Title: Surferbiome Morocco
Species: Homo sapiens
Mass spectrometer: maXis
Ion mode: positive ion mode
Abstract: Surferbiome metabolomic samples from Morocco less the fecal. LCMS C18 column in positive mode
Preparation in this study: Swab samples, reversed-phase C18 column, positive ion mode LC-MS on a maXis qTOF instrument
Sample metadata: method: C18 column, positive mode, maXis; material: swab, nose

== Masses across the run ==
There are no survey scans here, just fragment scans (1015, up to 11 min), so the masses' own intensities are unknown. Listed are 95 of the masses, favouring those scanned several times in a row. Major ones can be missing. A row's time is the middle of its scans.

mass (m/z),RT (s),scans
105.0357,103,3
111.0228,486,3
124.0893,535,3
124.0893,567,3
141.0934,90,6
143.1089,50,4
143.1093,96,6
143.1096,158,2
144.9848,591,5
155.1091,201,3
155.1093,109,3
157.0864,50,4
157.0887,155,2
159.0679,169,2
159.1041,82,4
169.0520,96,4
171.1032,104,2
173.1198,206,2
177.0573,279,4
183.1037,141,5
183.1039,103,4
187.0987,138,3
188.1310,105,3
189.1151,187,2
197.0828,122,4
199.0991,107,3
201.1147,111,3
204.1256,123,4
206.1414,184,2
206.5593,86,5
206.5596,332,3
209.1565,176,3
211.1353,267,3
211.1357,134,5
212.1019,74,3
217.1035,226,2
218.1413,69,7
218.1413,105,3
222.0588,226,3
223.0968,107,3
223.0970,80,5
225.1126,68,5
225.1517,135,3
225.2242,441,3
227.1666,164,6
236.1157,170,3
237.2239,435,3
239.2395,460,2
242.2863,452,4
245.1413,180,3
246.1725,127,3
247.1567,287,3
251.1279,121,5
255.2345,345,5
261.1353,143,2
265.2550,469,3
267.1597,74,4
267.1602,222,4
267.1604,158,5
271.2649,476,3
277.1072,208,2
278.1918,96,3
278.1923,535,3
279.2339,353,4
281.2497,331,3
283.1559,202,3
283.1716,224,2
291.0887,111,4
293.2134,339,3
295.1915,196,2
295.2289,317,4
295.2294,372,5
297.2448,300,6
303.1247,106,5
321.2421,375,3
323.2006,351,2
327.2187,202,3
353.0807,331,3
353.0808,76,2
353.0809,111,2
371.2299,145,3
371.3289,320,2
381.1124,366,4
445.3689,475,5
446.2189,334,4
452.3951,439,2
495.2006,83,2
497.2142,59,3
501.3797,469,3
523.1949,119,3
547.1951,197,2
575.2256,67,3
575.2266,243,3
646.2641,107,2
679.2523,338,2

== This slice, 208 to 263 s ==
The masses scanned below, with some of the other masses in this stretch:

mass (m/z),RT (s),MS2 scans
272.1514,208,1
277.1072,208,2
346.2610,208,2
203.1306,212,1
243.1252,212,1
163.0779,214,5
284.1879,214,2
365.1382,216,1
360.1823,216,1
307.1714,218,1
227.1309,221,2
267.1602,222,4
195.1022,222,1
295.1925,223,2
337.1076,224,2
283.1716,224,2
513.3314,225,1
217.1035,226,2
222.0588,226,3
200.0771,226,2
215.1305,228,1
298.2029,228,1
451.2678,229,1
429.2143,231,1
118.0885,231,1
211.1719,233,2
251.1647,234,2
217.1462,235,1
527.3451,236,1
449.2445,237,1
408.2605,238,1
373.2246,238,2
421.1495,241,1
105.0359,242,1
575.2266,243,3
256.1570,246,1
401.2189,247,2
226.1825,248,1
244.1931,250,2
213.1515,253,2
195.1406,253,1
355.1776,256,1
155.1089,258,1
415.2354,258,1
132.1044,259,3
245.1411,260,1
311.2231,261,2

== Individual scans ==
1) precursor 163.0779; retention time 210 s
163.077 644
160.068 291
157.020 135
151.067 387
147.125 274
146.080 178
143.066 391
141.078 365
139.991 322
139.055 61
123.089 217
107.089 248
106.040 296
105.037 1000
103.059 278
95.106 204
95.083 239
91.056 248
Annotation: Tentative composition C10H11O2+. A better scan would help confirm this. Some main peaks are unassigned, so the spectrum may be mixed.

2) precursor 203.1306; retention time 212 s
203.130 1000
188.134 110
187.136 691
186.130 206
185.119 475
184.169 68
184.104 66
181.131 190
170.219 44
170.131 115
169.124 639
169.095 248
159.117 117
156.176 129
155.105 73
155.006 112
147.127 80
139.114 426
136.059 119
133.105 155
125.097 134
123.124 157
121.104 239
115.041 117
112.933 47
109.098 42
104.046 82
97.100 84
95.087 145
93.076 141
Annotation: Neutral losses: H2O to 185.119, CH2O2 + H2O to 139.114. Tentative composition C10H19O4+.

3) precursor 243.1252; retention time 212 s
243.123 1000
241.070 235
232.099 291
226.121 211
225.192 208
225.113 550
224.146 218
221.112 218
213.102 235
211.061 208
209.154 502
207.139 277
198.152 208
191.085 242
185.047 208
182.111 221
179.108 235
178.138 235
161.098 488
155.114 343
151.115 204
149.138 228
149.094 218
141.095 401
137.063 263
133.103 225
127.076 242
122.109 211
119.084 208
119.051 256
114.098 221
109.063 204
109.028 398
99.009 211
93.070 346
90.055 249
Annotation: Neutral losses: H2O to 225.113, CH2O2 + H2O to 179.108. Tentative composition C12H19O5+. A better scan would help confirm this. Some main peaks are unassigned, so the spectrum may be mixed.

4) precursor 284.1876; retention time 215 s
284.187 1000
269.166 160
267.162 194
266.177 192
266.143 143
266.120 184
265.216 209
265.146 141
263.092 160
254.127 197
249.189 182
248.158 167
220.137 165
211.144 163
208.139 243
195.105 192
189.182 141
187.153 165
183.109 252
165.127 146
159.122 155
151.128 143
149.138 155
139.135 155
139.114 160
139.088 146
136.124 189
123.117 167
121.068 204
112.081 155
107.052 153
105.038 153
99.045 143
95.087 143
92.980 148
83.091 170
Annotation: Neutral losses: NH3 to 267.162, H2O to 266.177. Tentative composition C15H26NO4+.

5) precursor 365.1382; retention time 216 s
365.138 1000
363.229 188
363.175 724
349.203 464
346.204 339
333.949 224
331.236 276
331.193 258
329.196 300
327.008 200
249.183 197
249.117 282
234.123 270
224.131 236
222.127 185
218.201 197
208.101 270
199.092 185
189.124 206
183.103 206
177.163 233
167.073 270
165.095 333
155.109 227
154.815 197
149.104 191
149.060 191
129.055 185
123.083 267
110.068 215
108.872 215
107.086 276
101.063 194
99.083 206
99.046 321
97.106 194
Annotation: Tentative composition C20H22NaO5+. Another ion of the same compound would help confirm this.

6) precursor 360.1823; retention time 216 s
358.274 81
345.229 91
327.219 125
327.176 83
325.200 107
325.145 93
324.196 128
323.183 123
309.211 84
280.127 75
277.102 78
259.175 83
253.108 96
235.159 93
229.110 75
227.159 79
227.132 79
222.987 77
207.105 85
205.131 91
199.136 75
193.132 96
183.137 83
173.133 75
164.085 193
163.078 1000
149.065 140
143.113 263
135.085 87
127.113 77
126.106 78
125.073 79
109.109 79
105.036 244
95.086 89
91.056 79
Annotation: Tentative composition C20H26NO5+. A better scan would help confirm this. (p = 0.79)

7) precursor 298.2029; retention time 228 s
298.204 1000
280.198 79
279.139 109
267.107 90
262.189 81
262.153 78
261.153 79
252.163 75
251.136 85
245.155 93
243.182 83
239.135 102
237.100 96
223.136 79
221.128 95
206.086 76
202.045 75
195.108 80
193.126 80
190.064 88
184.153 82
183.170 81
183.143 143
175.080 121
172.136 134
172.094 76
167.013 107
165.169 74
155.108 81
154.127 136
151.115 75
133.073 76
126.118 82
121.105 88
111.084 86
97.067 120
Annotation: Neutral losses: C2H6O to 252.163. Tentative composition C16H28NO4+. Another ion of the same compound would help confirm this.

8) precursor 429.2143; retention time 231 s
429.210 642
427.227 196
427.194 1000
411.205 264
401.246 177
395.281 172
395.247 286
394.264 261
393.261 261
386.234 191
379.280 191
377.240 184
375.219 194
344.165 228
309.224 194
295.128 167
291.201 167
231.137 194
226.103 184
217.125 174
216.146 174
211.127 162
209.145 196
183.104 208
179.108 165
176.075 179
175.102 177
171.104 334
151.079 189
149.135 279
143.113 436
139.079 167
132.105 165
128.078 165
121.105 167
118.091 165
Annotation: Neutral losses: H2O to 411.205. Low-mass fragments fit 149.135 C11H17+. Tentative formulas, best first: C23H27F2N4O2+ 0.18.

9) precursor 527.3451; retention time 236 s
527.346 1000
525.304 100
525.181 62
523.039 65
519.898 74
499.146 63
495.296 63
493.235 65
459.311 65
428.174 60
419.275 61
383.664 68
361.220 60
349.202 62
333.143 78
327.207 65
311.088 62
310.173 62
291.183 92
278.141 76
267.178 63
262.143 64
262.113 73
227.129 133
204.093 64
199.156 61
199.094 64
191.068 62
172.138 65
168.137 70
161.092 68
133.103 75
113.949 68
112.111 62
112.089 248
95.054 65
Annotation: Low-mass fragments fit 161.092 C6H13N2O3+, 133.103 C10H13+.

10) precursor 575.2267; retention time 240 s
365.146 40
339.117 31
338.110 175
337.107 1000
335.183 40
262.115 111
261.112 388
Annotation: Tentative composition C31H36NaO9+. (p = 0.60)

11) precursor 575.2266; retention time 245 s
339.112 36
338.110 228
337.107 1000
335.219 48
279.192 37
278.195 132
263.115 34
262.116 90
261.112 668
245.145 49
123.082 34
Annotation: Tentative composition C31H36NaO9+. (p = 0.60)

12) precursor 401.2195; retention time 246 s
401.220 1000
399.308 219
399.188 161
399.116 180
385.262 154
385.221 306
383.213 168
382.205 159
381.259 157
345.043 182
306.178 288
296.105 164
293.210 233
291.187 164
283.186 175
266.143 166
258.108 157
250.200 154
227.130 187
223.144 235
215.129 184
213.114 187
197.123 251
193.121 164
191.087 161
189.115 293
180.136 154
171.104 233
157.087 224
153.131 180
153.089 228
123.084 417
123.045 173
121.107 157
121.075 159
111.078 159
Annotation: Tentative composition C20H33O8+. Another ion of the same compound would help confirm this.

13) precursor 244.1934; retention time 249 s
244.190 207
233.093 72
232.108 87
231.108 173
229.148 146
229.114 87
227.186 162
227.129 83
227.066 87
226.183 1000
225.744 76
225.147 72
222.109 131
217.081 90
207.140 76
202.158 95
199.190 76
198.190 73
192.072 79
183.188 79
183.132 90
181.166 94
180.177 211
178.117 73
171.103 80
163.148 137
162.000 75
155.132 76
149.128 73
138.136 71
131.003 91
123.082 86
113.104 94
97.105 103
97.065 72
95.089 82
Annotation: Neutral losses: H2O to 226.183, CH2O2 + H2O to 180.177. C13H26NO3+; most likely C13H25NO3 as [M+H]+. No structure assigned. (p = 0.87).
Chance of each structure for C13H25NO3 [M+H]+:
N-Undecanoylglycine, CCCCCCCCCCC(=O)NCC(=O)O (0.21)
not listed (0.79)

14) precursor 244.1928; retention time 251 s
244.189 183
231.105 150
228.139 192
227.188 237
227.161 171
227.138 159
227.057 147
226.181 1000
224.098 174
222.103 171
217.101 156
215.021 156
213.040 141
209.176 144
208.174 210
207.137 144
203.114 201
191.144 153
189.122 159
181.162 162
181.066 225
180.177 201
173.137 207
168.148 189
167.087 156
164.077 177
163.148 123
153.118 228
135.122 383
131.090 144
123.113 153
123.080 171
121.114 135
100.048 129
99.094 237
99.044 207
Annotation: Neutral losses: H2O to 226.181, 2 H2O to 208.174, CH2O2 + H2O to 180.177. Composition C13H26NO3+; not identified further. Some main peaks are unassigned, so the spectrum may be mixed.

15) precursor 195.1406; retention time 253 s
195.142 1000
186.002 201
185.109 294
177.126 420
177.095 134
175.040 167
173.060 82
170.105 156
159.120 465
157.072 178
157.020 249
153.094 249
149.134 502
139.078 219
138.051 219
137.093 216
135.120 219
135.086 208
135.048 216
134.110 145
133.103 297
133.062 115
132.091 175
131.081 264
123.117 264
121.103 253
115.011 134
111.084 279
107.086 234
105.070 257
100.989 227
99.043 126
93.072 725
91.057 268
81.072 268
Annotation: Composition C12H19O2+; not identified further. (p = 0.93)

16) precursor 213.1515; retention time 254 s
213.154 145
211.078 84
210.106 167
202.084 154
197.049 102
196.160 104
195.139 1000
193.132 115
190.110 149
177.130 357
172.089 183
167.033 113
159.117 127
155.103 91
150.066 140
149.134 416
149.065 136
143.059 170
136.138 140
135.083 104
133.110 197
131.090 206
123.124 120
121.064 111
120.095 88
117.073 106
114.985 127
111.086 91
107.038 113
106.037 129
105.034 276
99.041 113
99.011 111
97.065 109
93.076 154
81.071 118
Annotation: Neutral losses: 2 H2O to 177.130. Tentative composition C12H21O3+.

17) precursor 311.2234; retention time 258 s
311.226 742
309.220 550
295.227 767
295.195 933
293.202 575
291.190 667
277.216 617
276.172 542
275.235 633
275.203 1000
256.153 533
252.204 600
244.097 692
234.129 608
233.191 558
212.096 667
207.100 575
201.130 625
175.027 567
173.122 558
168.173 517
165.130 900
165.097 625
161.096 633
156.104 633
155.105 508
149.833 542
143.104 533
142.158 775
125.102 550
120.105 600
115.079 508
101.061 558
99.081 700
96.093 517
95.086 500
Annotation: Neutral losses: 2 H2O to 275.203. Tentative composition C18H31O4+. Some main peaks are unassigned, so the spectrum may be mixed.

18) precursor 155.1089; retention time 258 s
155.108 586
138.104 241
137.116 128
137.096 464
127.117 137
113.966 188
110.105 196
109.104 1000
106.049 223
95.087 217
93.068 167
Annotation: C9H15O2+; most likely C9H14O2 as [M+H]+. No structure assigned. (p = 0.94).
Chance of each structure for C9H14O2 [M+H]+:
2-nonen-4-olide, CCCCCC1C=CC(=O)O1 (0.43)
2-butan-2-yl-2,3-dihydropyran-6-one, CCC(C)C1CC=CC(=O)O1 (0.05)
2-butyl-3-methyl-2H-furan-5-one, CCCCC1OC(=O)C=C1C (0.03)
not listed (0.49)

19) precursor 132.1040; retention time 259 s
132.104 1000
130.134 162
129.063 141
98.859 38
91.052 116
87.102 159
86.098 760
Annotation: Neutral losses: CH2O2 to 86.098. Tentative composition C6H14NO2+. (p = 0.78). Likely class: Carboxylic acids and derivatives.
Chance of each structure for C6H13NO2 [M+H]+:
Leucine, CC(C)CC(N)C(=O)O (0.26)
not listed (0.74)

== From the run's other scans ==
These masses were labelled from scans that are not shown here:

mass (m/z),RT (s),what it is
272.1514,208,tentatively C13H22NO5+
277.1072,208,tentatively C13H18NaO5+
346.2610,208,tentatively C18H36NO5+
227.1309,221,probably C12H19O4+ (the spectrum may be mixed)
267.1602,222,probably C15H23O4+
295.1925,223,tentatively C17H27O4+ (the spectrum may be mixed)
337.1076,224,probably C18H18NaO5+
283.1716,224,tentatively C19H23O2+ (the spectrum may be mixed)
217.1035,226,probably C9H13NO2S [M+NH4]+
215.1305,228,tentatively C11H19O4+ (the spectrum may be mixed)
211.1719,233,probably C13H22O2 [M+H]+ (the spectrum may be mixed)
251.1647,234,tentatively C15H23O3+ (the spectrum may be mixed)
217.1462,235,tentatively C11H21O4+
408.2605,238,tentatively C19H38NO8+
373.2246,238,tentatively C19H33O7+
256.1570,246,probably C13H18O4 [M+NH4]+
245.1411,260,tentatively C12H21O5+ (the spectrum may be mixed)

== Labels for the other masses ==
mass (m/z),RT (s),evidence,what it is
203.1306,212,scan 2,tentatively C10H19O4+
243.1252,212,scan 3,tentatively C12H19O5+ (the spectrum may be mixed)
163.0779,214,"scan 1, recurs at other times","tentatively C10H11O2+ (the spectrum may be mixed) (perhaps background, or a peak's tail)"
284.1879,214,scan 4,tentatively C15H26NO4+
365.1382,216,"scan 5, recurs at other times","tentatively C20H22NaO5+ (perhaps background, or a peak's tail)"
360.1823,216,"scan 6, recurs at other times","tentatively C20H26NO5+ (perhaps background, or a peak's tail)"
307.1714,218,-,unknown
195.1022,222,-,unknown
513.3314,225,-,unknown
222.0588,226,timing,probably [M+Na]+ of the molecule that gives 217.1035 (C9H13NO2S)
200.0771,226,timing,probably [M+H]+ of the molecule that gives 217.1035 (C9H13NO2S)
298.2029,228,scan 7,tentatively C16H28NO4+
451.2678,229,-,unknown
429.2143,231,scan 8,unknown
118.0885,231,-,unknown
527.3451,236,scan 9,unknown
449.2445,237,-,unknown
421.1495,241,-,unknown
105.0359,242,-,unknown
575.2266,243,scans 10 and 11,tentatively C31H36NaO9+
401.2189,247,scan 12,tentatively C20H33O8+
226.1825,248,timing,probably [M+H-H2O]+ of the molecule that gives 244.1931 (C13H25NO3)
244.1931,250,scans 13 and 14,probably C13H25NO3 [M+H]+
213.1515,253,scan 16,tentatively C12H21O3+
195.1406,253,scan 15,C12H19O2+
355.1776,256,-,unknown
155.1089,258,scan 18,probably C9H14O2 [M+H]+
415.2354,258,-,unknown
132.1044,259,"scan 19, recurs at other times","tentatively C6H14NO2+ (perhaps background, or a peak's tail)"
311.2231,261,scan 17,tentatively C18H31O4+ (the spectrum may be mixed)

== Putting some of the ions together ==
- At 226 s, 3 masses probably come from one molecule, C9H13NO2S: 217.1035 [M+NH4]+, 200.0771 [M+H]+ and 222.0588 [M+Na]+.
- At 250 s, 2 masses probably come from one molecule, C13H25NO3: 244.1931 [M+H]+ and 226.1825 [M+H-H2O]+.